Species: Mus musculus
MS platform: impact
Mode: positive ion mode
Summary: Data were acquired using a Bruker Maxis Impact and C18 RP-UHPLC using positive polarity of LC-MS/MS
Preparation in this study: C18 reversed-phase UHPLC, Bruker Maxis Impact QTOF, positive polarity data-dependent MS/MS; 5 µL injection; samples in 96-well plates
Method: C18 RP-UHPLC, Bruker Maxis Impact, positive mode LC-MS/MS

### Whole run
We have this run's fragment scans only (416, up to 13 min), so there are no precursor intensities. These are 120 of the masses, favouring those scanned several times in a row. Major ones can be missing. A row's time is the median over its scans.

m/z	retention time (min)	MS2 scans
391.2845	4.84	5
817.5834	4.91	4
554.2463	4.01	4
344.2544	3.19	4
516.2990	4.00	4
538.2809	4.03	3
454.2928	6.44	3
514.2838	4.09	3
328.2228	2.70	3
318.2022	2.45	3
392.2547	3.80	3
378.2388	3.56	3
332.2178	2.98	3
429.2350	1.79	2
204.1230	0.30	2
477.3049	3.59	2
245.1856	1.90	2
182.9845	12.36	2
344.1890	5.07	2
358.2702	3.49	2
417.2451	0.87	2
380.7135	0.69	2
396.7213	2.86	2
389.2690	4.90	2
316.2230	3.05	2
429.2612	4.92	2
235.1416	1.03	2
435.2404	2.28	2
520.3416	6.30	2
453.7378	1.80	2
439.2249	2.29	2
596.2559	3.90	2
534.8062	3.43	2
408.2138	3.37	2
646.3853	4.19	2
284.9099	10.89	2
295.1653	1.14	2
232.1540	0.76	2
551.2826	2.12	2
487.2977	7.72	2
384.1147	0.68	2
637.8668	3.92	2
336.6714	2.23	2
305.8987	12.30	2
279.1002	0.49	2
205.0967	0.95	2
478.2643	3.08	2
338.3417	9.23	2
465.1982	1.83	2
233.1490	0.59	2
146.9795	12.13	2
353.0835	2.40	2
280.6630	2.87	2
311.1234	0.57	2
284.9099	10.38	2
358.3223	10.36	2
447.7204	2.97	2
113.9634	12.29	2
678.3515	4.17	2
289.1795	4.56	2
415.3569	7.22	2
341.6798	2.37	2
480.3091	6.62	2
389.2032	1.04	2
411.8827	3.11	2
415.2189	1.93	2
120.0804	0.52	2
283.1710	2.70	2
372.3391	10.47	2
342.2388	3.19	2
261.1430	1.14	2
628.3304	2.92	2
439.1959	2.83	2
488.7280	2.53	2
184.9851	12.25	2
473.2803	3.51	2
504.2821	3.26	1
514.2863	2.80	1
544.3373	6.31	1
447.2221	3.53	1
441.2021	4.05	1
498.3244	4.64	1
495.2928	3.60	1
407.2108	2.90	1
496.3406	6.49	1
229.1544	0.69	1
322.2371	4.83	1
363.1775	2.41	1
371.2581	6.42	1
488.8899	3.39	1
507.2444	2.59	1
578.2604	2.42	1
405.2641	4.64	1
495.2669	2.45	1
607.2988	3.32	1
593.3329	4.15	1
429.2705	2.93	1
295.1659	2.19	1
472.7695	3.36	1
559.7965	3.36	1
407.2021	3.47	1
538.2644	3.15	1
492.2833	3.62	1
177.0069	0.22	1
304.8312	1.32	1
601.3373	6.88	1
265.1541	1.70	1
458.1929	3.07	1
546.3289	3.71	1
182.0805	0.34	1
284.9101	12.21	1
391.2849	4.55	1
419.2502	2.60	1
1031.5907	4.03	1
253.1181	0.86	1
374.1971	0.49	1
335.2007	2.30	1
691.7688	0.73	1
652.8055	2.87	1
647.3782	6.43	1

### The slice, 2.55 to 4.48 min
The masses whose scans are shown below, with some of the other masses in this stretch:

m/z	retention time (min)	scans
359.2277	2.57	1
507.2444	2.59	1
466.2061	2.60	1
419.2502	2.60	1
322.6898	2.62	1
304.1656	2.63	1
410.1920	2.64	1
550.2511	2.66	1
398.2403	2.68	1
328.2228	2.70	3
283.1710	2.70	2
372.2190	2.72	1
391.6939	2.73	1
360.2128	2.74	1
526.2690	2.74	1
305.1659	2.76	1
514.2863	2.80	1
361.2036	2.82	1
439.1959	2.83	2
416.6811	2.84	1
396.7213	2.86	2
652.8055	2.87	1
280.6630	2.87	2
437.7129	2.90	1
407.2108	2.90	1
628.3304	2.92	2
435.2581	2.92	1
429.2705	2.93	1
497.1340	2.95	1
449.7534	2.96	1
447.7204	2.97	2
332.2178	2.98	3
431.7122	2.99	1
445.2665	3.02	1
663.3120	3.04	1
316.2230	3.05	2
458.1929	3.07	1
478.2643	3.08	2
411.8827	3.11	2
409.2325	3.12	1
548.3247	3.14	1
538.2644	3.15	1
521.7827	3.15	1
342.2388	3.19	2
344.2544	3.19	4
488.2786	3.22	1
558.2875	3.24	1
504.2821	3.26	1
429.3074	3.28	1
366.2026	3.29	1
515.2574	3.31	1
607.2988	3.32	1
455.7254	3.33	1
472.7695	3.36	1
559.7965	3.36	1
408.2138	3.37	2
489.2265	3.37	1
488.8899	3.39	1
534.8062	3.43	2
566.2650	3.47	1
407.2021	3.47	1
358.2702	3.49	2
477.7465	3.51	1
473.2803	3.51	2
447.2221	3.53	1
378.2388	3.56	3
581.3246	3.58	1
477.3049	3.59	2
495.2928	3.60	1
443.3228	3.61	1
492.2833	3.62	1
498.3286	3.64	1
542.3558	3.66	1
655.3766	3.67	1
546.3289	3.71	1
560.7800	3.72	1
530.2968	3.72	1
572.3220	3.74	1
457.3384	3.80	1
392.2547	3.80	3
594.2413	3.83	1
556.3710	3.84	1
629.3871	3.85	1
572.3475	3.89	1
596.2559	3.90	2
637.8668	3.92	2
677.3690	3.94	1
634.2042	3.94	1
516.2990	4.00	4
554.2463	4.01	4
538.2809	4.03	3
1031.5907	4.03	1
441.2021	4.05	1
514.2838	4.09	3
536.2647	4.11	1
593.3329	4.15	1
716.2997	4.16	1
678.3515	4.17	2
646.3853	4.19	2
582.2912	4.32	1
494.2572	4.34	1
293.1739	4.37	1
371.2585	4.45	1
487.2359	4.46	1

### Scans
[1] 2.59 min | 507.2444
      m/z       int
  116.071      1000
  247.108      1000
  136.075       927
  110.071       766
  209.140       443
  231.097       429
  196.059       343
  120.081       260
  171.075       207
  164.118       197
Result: By mass alone: 164.118 C9H14N3+, 116.071 C5H10NO2+, 110.071 C5H8N3+. Often a marker: 110.071 (histidine immonium); isomers are possible.

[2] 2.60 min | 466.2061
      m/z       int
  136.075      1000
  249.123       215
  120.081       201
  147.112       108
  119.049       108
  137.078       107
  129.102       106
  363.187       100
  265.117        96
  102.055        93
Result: By mass alone: 136.075 C8H10NO+, 129.102 C6H13N2O+, 102.055 C4H8NO2+. Often a marker: 136.075 (tyrosine immonium); isomers are possible.

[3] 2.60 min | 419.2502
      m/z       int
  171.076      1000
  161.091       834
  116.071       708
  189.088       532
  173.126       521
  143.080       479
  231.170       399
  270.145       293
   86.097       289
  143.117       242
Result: Likely formula C18H34N4O7 ([M+H]+, ion C18H35N4O7+). A better scan would help confirm this.
Fragment ions: 86.097 = C5H12N+ | 116.071 = C5H10NO2+ | 143.080 = C6H11N2O2+ | 143.117 = C7H15N2O+ | 161.091 = C6H13N2O3+ | 171.076 = C7H11N2O3+ | 231.170 = C11H23N2O3+ (C7H12N2O4 lost) | 270.145 = C12H20N3O4+ (C6H15NO3 lost)
Candidates for C18H34N4O7 [M+H]+, with the chance of each: CC(C)CC(NC(=O)C(NC(=O)C(NC(=O)C(N)CO)C(C)O)C(C)C)C(=O)O 14% | CCC(C)C(NC(=O)C(NC(=O)C(NC(=O)C(N)CO)C(C)O)C(C)C)C(=O)O (in silico) 4% | something else 82%

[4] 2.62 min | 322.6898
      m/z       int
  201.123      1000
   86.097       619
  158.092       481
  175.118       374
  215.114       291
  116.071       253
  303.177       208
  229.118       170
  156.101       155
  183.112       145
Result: By mass alone: 116.071 C5H10NO2+, 86.097 C5H12N+. Often a marker: 86.097 (leucine or isoleucine immonium); isomers are possible.

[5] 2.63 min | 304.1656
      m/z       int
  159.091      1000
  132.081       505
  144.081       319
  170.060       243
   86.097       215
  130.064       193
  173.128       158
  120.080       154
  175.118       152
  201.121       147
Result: [M+H]+ of C16H21N3O3; probably tryptophylvaline, CC(C)C(NC(=O)C(N)Cc1c[nH]c2ccccc12)C(=O)O or a near isomer. Class: Carboxylic acids and derivatives.
Fragment ions: 86.097 = C5H12N+ | 132.081 = C9H10N+ (C7H12N2O3 lost) | 144.081 = C10H10N+ (C6H12N2O3 lost) | 159.091 = C10H11N2+ (C6H11NO3 lost) | 170.060 = C11H8NO+ (C5H14N2O2 lost) | 173.128 = C8H17N2O2+ (C8H5NO lost)

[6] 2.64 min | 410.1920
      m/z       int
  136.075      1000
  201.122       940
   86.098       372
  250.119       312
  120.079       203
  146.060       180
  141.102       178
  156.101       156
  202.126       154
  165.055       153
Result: Likely formula C19H27N3O7 ([M+H]+, ion C19H28N3O7+). Class: Polypeptides.
Fragment ions: 136.075 = C8H10NO+ | 141.102 = C7H13N2O+ | 146.060 = C9H8NO+ | 156.101 = C8H14NO2+ | 165.055 = C9H9O3+ | 201.122 = C9H17N2O3+ | 250.119 = C14H18O4+•

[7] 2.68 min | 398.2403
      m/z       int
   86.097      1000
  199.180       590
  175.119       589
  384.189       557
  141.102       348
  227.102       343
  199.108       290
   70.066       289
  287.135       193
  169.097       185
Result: By mass alone: 169.097 C8H13N2O2+, 141.102 C7H13N2O+.

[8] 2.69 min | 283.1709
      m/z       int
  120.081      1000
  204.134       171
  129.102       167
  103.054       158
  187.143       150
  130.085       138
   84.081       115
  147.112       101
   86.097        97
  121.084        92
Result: Not annotated.

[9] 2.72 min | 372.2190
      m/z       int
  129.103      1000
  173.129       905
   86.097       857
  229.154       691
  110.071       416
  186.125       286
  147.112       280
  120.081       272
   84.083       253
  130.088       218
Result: By mass alone: 147.112 C6H15N2O2+, 110.071 C5H8N3+. Often a marker: 110.071 (histidine immonium); isomers are possible.

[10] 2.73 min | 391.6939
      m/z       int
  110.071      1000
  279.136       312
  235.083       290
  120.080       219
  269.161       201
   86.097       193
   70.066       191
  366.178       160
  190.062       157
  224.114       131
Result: By mass alone: 110.071 C5H8N3+. Often a marker: 110.071 (histidine immonium); isomers are possible.

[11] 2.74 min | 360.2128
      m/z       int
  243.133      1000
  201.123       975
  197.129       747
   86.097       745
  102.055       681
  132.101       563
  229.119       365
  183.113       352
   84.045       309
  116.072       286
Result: Likely formula C16H29N3O6 ([M+H]+, ion C16H30N3O6+).
Fragment ions: 84.045 = C4H6NO+ | 102.055 = C4H8NO2+ | 132.101 = C6H14NO2+ | 183.113 = C9H15N2O2+ (C7H15NO4 lost) | 197.129 = C10H17N2O2+ (C6H13NO4 lost) | 201.123 = C9H17N2O3+ (C7H13NO3 lost) | 229.119 = C10H17N2O4+ (C6H13NO2 lost) | 243.133 = C11H19N2O4+ (C5H11NO2 lost)
Candidates for C16H29N3O6 [M+H]+, with the chance of each: Val-Glu-Leu, CC(C)CC(NC(=O)C(CCC(=O)O)NC(=O)C(N)C(C)C)C(=O)O 11% | Glu-Leu-Val, CC(C)CC(NC(=O)C(N)CCC(=O)O)C(=O)NC(C(=O)O)C(C)C 6% | Val-Glu-Ile, CCC(C)C(NC(=O)C(CCC(=O)O)NC(=O)C(N)C(C)C)C(=O)O 6% | Glu-Val-Leu, CC(C)CC(NC(=O)C(NC(=O)C(N)CCC(=O)O)C(C)C)C(=O)O 4% | Glu-Ile-Val, CCC(C)C(NC(=O)C(N)CCC(=O)O)C(=O)NC(C(=O)O)C(C)C 3% | something else 70%

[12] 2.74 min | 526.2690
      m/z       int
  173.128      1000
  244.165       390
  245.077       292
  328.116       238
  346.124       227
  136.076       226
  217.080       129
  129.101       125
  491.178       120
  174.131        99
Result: By mass alone: 173.128 C8H17N2O2+, 136.076 C8H10NO+. Often a marker: 136.076 (tyrosine immonium); isomers are possible.

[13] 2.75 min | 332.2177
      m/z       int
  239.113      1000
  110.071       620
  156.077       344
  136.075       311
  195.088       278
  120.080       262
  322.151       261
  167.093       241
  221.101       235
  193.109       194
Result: The ion is C15H30N3O5+. A better scan would help confirm this.

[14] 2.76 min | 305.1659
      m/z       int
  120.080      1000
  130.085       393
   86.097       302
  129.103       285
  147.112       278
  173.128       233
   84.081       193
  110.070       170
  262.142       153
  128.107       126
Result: By mass alone: 84.081 C5H10N+. Often a marker: 84.081 (lysine or pipecolate immonium); isomers are possible.

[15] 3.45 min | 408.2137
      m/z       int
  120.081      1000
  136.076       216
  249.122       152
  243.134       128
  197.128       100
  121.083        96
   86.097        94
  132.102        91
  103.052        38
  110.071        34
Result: Likely formula C20H29N3O6 ([M+H]+, ion C20H30N3O6+). Class: Polypeptides.
Fragment ions: 86.097 = C5H12N+ | 132.102 = C6H14NO2+ | 136.076 = C8H10NO+ | 197.128 = C10H17N2O2+ | 243.134 = C11H19N2O4+ (C9H11NO2 lost) | 249.122 = C13H17N2O3+ (C7H13NO3 lost)
Candidates for C20H29N3O6 [M+H]+, with the chance of each: Glu-Phe-Ile, CCC(C)C(NC(=O)C(Cc1ccccc1)NC(=O)C(N)CCC(=O)O)C(=O)O 10% | Glu-Ile-Phe, CCC(C)C(NC(=O)C(N)CCC(=O)O)C(=O)NC(Cc1ccccc1)C(=O)O 7% | something else 83%

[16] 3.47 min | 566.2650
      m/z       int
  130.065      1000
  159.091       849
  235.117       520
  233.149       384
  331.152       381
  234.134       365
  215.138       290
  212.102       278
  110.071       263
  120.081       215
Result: By mass alone: 130.065 C9H8N+, 110.071 C5H8N3+. Often a marker: 130.065 (indole methylene), 110.071 (histidine immonium); isomers are possible.

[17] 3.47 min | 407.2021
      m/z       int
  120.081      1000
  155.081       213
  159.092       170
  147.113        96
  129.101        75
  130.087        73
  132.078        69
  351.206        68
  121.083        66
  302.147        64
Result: By mass alone: 155.081 C7H11N2O2+.

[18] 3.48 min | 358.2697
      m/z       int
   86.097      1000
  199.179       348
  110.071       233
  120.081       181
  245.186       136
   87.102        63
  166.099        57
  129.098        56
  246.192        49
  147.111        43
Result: Likely formula C18H35N3O4 ([M+H]+, ion C18H36N3O4+). A better scan would help confirm this.
Fragment ions: 86.097 = C5H12N+ | 110.071 = C5H8N3+ | 245.186 = C12H25N2O3+ (C6H11NO lost)

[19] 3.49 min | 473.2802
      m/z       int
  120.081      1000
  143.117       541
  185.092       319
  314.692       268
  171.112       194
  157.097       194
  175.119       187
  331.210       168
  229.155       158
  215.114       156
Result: Likely formula C22H40N4O5S ([M+H]+, ion C22H41N4O5S+). A better scan would help confirm this.
Fragment ions: 143.117 = C7H15N2O+ | 157.097 = C7H13N2O2+ | 171.112 = C8H15N2O2+ | 175.119 = C6H15N4O2+ | 185.092 = C8H13N2O3+ | 215.114 = C8H15N4O3+ | 229.155 = C11H21N2O3+

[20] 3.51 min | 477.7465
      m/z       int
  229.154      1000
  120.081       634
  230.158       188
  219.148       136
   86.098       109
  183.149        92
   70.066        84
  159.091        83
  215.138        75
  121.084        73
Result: By mass alone: 159.091 C10H11N2+.

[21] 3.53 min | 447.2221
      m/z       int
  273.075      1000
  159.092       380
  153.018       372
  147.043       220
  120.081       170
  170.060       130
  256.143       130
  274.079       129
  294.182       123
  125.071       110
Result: By mass alone: 125.071 C6H9N2O+.

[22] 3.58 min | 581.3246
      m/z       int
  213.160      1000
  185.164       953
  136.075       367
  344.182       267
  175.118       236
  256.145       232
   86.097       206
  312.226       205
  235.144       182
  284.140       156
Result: Unassigned.

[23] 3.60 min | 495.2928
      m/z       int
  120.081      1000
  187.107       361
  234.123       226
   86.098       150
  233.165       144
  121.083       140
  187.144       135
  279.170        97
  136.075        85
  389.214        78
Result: By mass alone: 136.075 C8H10NO+.

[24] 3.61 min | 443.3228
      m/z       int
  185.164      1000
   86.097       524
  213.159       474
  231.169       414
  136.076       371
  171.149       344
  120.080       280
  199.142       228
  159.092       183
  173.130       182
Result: Tentative composition C22H43N4O5+.
Fragment ions: 86.097 = C5H12N+ | 136.076 = C8H10NO+ | 159.092 = C10H11N2+ | 171.149 = C9H19N2O+ | 185.164 = C10H21N2O+ | 213.159 = C11H21N2O2+ | 231.169 = C11H23N2O3+

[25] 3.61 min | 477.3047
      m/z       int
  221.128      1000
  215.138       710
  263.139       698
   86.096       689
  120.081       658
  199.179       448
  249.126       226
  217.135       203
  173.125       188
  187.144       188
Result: Tentative composition C23H42N4NaO5+. This ion alone may not settle the call.
Fragment ions: 86.096 = C5H12N+ | 187.144 = C9H19N2O2+ | 199.179 = C11H23N2O+ | 215.138 = C10H19N2O3+ | 221.128 = C12H17N2O2+ | 249.126 = C16H15N3+• | 263.139 = C14H19N2O3+

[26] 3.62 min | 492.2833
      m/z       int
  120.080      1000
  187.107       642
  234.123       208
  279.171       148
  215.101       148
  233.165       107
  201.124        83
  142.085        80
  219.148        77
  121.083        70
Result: Likely formula C24H37N5O6 ([M+H]+, ion C24H38N5O6+). Class: Polypeptides. A better scan would help confirm this.
Fragment ions: 187.107 = C8H15N2O3+ | 201.124 = C9H17N2O3+ | 215.101 = C7H13N5O3+• | 219.148 = C13H19N2O+ | 233.165 = C14H21N2O+ | 234.123 = C12H16N3O2+
Candidates for C24H37N5O6 [M+H]+, with the chance of each: CCC(C)C(NC(=O)C(NC(=O)C(CC(N)=O)NC(=O)C(N)Cc1ccccc1)C(C)C)C(=O)O (in silico) 7% | CC(C)CC(NC(=O)C(NC(=O)C(CC(N)=O)NC(=O)C(N)Cc1ccccc1)C(C)C)C(=O)O (in silico) 6% | something else 87%

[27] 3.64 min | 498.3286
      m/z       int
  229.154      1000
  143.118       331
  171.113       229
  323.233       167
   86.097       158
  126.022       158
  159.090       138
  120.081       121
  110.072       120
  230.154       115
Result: Tentative composition C24H44N5O6+.
Fragment ions: 86.097 = C5H12N+ | 110.072 = C5H8N3+ | 143.118 = C7H15N2O+ | 159.090 = C10H11N2+ | 171.113 = C8H15N2O2+ | 229.154 = C11H21N2O3+ | 230.154 = C15H20NO+
Candidates for C24H43N5O6 [M+H]+, with the chance of each: CC(C)CC(NC(=O)C1CCCN1C(=O)C(NC(=O)C(NC(=O)C(C)N)C(C)C)C(C)C)C(=O)O 9% | CCC(C)C(NC(=O)C(NC(=O)C(NC(=O)C(C)N)C(C)C)C(C)C)C(=O)N1CCCC1C(=O)O (in silico) 5% | something else 86%

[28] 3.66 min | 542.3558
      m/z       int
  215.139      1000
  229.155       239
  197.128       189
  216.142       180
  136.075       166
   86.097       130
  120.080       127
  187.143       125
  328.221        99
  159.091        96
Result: Likely formula C26H47N5O7 ([M+H]+, ion C26H48N5O7+).
Fragment ions: 136.075 = C8H10NO+ | 159.091 = C10H11N2+ | 197.128 = C10H17N2O2+ | 215.139 = C10H19N2O3+ | 229.155 = C11H21N2O3+ | 328.221 = C16H30N3O4+

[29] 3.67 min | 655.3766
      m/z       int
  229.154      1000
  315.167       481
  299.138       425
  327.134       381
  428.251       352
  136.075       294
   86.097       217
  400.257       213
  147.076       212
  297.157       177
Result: Tentative composition C29H51N8O9+. The call may need more than this one scan.
Fragment ions: 86.097 = C5H12N+ | 136.075 = C8H10NO+ | 147.076 = C5H11N2O3+ | 229.154 = C11H21N2O3+ | 297.157 = C14H17N8+ | 299.138 = C17H19N2O3+ | 315.167 = C14H19N8O+

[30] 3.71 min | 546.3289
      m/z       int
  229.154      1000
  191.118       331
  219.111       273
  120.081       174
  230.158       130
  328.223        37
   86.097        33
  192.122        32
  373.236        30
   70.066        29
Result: Likely formula C28H43N5O6 ([M+H]+, ion C28H44N5O6+). Class: Polypeptides.
Fragment ions: 191.118 = C11H15N2O+ | 219.111 = C10H13N5O+• | 229.154 = C11H21N2O3+

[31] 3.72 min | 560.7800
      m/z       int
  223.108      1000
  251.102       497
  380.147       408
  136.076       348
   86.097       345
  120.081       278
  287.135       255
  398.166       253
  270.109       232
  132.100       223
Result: Unknown.

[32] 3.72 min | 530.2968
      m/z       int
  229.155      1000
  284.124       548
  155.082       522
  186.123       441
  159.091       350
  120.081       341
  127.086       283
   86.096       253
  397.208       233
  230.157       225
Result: Tentatively CCC(C)C(NC(=O)C1CCCN1C(=O)C(Cc1ccccc1)NC(=O)C1CCCN1C(=O)CN)C(=O)O or a related isomer (C27H39N5O6, [M+H]+).
Fragment ions: 86.096 = C5H12N+ | 127.086 = C6H11N2O+ | 155.082 = C7H11N2O2+ | 159.091 = C10H11N2+ | 186.123 = C8H16N3O2+ | 229.155 = C11H21N2O3+ | 284.124 = C12H18N3O5+ | 397.208 = C18H29N4O6+ (C9H11N lost)
Candidates for C27H39N5O6 [M+H]+, with the chance of each: CCC(C)C(NC(=O)C1CCCN1C(=O)C(Cc1ccccc1)NC(=O)C1CCCN1C(=O)CN)C(=O)O 28% | CC(C)CC(NC(=O)C1CCCN1C(=O)C(Cc1ccccc1)NC(=O)C1CCCN1C(=O)CN)C(=O)O 17% | something else 55%

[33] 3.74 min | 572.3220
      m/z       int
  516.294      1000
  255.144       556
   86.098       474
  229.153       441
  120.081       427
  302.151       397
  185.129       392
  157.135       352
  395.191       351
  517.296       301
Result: Not annotated.

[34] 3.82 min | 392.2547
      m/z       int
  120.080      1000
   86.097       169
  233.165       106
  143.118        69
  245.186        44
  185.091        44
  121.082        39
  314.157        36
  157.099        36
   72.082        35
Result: Tentatively Phe-Leu-Ile, CCC(C)C(NC(=O)C(CC(C)C)NC(=O)C(N)Cc1ccccc1)C(=O)O or a related isomer (C21H33N3O4, [M+H]+). Class: Polypeptides.
Fragment ions: 86.097 = C5H12N+ | 143.118 = C7H15N2O+ | 185.091 = C8H13N2O3+ | 233.165 = C14H21N2O+ (C7H13NO3 lost) | 245.186 = C12H25N2O3+ (C9H9NO lost)

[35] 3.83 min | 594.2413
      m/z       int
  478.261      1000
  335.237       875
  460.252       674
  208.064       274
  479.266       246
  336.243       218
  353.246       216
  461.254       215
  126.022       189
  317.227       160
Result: Likely formula C26H43NO10S2 ([M+H]+, ion C26H44NO10S2+).

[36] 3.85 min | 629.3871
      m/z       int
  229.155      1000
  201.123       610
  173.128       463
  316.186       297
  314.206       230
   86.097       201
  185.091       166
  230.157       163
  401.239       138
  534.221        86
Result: Likely formula C29H52N6O9 ([M+H]+, ion C29H53N6O9+).
Fragment ions: 86.097 = C5H12N+ | 173.128 = C8H17N2O2+ | 185.091 = C8H13N2O3+ | 201.123 = C9H17N2O3+ | 229.155 = C11H21N2O3+ | 314.206 = C15H28N3O4+ | 316.186 = C14H26N3O5+ | 401.239 = C18H33N4O6+

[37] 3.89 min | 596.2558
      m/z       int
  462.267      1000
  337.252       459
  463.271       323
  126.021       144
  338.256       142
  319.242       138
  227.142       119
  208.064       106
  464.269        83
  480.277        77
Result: Tentatively 3-Sulfocholyltaurine, CC(CCC(=O)NCCS(=O)(=O)O)C1CCC2C3C(O)CC4CC(OS(=O)(=O)O)CCC4(C)C3CC(O)C12C or a related isomer (C26H45NO10S2, [M+H]+). Class: Steroids and steroid derivatives.
Fragment ions: 126.021 = C2H8NO3S+ | 208.064 = C7H14NO4S+ | 227.142 = C16H19O+ | 319.242 = C24H31+ | 337.252 = C24H33O+ | 462.267 = C22H40NO9+ (C4H6OS2 lost)
Candidates for C26H45NO10S2 [M+H]+, with the chance of each: 3-Sulfocholyltaurine, CC(CCC(=O)NCCS(=O)(=O)O)C1CCC2C3C(O)CC4CC(OS(=O)(=O)O)CCC4(C)C3CC(O)C12C 40% | CC(CCC(=O)NCCS(=O)(=O)O)C1CCC2C3C(OS(=O)(=O)O)CC4CC(O)CCC4(C)C3CC(O)C12C 13% | CC(CCC(=O)NCCS(=O)(=O)O)C1CCC2C3C(OS(=O)(=O)O)C(O)C4CC(O)CCC4(C)C3CCC12C 6% | something else 41%

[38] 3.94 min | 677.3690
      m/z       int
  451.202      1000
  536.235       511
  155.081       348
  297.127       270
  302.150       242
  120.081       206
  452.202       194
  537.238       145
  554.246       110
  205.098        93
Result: Likely formula C33H52N6O7S ([M+H]+, ion C33H53N6O7S+). Class: Polypeptides.
Fragment ions: 155.081 = C7H11N2O2+ | 302.150 = C16H20N3O3+ | 451.202 = C23H33NO6S+•

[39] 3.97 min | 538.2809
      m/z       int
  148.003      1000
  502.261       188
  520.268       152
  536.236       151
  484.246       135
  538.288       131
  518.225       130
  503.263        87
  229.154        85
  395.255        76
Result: Likely formula C26H45NO7S ([M+Na]+, ion C26H45NNaO7S+). Class: Steroids and steroid derivatives.
Fragment ions: 520.268 = C26H43NNaO6S+ (H2O lost)

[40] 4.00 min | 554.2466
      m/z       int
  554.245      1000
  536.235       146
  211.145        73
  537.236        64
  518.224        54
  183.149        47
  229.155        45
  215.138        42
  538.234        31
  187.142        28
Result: Neutral losses: H2O to 536.235, 2 H2O to 518.224.

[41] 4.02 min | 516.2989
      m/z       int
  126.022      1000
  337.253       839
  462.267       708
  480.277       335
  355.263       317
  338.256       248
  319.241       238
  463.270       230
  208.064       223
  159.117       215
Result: Comes out with scan 39, and together they fit one molecule, C26H45NO7S, as [M+Na]+ there and [M+H]+ here. [M+H]+, C26H45NO7S, CC(CCC(=O)NCCS(=O)(=O)O)C1CCC2C3C(O)C(O)C4CC(O)CCC4(C)C3CCC12C, taurohyocholic acid [level 2] No standard was run, so an isomer is possible. Class: Steroids and steroid derivatives.
Fragment ions: 126.022 = C2H8NO3S+ | 159.117 = C12H15+ | 208.064 = C7H14NO4S+ (*C(C)CCC(=O)NCCS(=O)(=O)O) | 319.241 = C24H31+ | 337.253 = C24H33O+ | 355.263 = C24H35O2+ | 462.267 = C26H40NO4S+ (3 H2O lost) | 480.277 = C26H42NO5S+ (2 H2O lost)

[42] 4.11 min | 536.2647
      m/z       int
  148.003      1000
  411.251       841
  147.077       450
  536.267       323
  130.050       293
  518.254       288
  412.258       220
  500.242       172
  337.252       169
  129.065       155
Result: Tentatively CC(CCC(=O)NCCS(=O)(=O)O)C1CCC2C3C(O)CC4CC(O)CCC4(C)C3CC(=O)C12C or a related isomer (C26H43NO7S, [M+Na]+). Class: Steroids and steroid derivatives.
Fragment ions: 130.050 = C5H8NO3+ | 147.077 = C8H12NaO+ | 412.258 = C24H37NaO4+• | 518.254 = C26H41NNaO6S+ (H2O lost) | 536.267 = precursor

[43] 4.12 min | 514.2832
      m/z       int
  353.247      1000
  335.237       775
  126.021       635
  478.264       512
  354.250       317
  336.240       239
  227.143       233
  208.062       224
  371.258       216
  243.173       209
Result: Comes out with scan 42, and together they fit one molecule, C26H43NO7S, as [M+Na]+ there and [M+H]+ here. From this scan alone: Tentatively 7-oxo-taurodeoxycholate, CC(CCC(=O)NCCS(=O)(=O)O)C1CCC2C3C(=O)CC4CC(O)CCC4(C)C3CC(O)C12C (C26H43NO7S, [M+H]+). Class: Steroids and steroid derivatives.
Fragment ions: 126.021 = C2H8NO3S+ | 208.062 = C7H14NO4S+ | 227.143 = C16H19O+ | 243.173 = C17H23O+ | 335.237 = C24H31O+ | 353.247 = C24H33O2+ | 371.258 = C24H35O3+
Candidates for C26H43NO7S [M+H]+, with the chance of each: 7-oxo-taurodeoxycholate, CC(CCC(=O)NCCS(=O)(=O)O)C1CCC2C3C(=O)CC4CC(O)CCC4(C)C3CC(O)C12C 67% | something else 33%

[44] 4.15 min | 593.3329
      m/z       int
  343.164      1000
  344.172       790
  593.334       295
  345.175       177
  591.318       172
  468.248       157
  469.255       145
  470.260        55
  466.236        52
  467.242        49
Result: Likely formula C33H44N4O6 ([M+H]+, ion C33H45N4O6+). Class: Tetrapyrroles and derivatives.
Fragment ions: 343.164 = C19H23N2O4+ | 344.172 = C19H24N2O4+• | 466.236 = C31H32NO3+ | 467.242 = C28H35O6+ (C5H10N4 lost) | 468.248 = C26H34N3O5+ (C7H11NO lost) | 469.255 = C26H35N3O5+• | 593.334 = precursor
Candidates for C33H44N4O6 [M+H]+, with the chance of each: CCC1=C(C)C(=O)NC1CC1=NC(=Cc2[nH]c(CC3NC(=O)C(CC)C3C)c(C)c2CCC(=O)O)C(CCC(=O)O)=C1C (in silico) 12% | CCC=C(C)C(Cc1[nH]c(C=C2N=C(CC3NC(=O)C(C)=C3CC)C(C)=C2CCC(=O)O)c(CCC(=O)O)c1C)NC=O 4% | something else 84%

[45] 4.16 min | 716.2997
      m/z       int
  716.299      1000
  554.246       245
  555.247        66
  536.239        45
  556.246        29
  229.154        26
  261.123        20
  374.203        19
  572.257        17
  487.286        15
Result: Neutral losses: C6H10O5 to 554.246. Formula candidates: C33H47N3NaO13+, score 0.44.

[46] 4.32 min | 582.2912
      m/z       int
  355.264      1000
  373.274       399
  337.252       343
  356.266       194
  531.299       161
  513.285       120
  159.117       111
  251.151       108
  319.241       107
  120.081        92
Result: By mass alone: 159.117 C12H15+.

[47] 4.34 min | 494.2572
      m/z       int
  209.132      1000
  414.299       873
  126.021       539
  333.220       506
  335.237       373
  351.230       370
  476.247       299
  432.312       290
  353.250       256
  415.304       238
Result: Tentative composition C26H40NO6S+. A better scan would help confirm this.
Fragment ions: 126.021 = C2H8NO3S+ | 209.132 = C16H17+ | 333.220 = C24H29O+ | 335.237 = C24H31O+ | 351.230 = C24H31O2+ | 353.250 = C21H37O2S+ (C5H3NO4 lost) | 414.299 = C26H40NO3+ (SO3 lost)

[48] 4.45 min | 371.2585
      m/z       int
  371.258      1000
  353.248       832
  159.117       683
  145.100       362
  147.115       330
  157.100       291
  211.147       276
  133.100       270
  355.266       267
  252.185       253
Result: The ion is C24H35O3+. Possibly formed in the source.
Fragment ions: 133.100 = C10H13+ | 145.100 = C11H13+ | 159.117 = C12H15+ | 211.147 = C16H19+ (C8H16O3 lost) | 371.258 = precursor

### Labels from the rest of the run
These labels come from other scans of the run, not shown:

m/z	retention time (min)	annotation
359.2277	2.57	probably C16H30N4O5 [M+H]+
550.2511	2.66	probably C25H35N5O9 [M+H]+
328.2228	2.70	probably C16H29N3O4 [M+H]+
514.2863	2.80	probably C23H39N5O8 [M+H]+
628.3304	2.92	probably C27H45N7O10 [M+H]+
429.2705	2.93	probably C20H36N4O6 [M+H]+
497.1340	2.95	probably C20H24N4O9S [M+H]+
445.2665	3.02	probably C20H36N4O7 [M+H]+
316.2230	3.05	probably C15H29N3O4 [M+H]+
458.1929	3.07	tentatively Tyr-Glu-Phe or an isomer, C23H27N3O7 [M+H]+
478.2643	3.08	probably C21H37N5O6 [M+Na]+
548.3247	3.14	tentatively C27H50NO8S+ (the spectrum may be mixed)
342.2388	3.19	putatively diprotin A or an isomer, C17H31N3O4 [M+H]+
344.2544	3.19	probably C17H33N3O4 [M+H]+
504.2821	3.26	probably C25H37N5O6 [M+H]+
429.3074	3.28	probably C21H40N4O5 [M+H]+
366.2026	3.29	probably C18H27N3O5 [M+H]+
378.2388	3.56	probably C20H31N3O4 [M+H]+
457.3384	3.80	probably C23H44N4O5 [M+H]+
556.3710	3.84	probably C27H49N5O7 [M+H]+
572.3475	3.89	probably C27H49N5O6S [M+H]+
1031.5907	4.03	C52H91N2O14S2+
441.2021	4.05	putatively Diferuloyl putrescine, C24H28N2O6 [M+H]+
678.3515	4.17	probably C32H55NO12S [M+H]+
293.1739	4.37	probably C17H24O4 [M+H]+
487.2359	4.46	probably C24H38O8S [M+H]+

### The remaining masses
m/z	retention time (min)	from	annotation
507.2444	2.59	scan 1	not assigned
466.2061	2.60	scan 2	not assigned
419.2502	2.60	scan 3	probably C18H34N4O7 [M+H]+
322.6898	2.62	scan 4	not assigned
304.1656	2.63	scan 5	likely tryptophylvaline or an isomer, C16H21N3O3 [M+H]+
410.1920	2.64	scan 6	probably C19H27N3O7 [M+H]+
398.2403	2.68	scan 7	not assigned
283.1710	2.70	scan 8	not assigned
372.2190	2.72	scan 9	not assigned
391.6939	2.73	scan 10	not assigned
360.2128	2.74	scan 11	probably C16H29N3O6 [M+H]+
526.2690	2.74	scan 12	not assigned
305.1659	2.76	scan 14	not assigned
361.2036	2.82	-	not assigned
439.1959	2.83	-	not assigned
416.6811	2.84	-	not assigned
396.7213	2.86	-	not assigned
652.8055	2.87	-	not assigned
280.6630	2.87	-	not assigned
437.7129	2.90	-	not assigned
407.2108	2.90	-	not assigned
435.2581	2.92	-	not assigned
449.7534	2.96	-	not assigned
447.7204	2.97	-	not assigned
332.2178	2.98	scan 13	probably C15H30N3O5+
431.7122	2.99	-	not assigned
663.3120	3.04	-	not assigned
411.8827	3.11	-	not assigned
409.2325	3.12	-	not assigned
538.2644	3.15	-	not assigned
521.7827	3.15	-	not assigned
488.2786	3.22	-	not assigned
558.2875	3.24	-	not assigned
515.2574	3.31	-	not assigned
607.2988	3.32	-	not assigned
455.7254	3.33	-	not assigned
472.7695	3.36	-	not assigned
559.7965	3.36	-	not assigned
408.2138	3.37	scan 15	probably C20H29N3O6 [M+H]+
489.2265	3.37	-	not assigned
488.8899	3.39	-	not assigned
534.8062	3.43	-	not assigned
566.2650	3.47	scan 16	not assigned
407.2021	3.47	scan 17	not assigned
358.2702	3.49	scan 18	probably C18H35N3O4 [M+H]+
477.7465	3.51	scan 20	not assigned
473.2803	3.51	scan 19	probably C22H40N4O5S [M+H]+
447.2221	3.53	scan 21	not assigned
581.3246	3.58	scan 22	not assigned
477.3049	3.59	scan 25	tentatively C23H42N4NaO5+
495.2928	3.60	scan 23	not assigned
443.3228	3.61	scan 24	tentatively C22H43N4O5+
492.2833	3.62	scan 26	probably C24H37N5O6 [M+H]+
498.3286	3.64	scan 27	tentatively C24H44N5O6+
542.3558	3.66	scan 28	probably C26H47N5O7 [M+H]+
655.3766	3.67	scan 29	tentatively C29H51N8O9+
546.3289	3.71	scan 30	probably C28H43N5O6 [M+H]+
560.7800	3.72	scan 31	not assigned
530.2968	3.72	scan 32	tentatively CCC(C)C(NC(=O)C1CCCN1C(=O)C(Cc1ccccc1)NC(=O)C1CCCN1C(=O)CN)C(=O)O or an isomer, C27H39N5O6 [M+H]+
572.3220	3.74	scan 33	not assigned
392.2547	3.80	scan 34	tentatively Phe-Leu-Ile or an isomer, C21H33N3O4 [M+H]+
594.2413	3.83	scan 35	probably C26H43NO10S2 [M+H]+
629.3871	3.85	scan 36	probably C29H52N6O9 [M+H]+
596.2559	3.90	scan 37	tentatively 3-Sulfocholyltaurine or an isomer, C26H45NO10S2 [M+H]+
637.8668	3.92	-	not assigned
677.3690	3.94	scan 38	probably C33H52N6O7S [M+H]+
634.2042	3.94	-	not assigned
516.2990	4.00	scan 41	putatively taurohyocholic acid, C26H45NO7S [M+H]+
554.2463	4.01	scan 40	not assigned
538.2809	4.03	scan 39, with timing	probably [M+Na]+ of the molecule that gives 516.2990 (putatively taurohyocholic acid)
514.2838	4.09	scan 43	tentatively 7-oxo-taurodeoxycholate, C26H43NO7S [M+H]+
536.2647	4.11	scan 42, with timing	tentatively CC(CCC(=O)NCCS(=O)(=O)O)C1CCC2C3C(O)CC4CC(O)CCC4(C)C3CC(=O)C12C or an isomer, C26H43NO7S [M+Na]+, though it may just be [M+Na]+ of the molecule that gives 514.2838 (tentatively 7-oxo-taurodeoxycholate)
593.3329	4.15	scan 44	probably C33H44N4O6 [M+H]+
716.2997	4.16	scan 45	not assigned
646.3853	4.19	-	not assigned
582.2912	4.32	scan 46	not assigned
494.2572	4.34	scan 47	tentatively C26H40NO6S+
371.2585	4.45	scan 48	C24H35O3+

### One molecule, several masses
- At 4.00 min, 2 masses probably come from one molecule, putatively taurohyocholic acid (C26H45NO7S): 516.2990 [M+H]+ and 538.2809 [M+Na]+.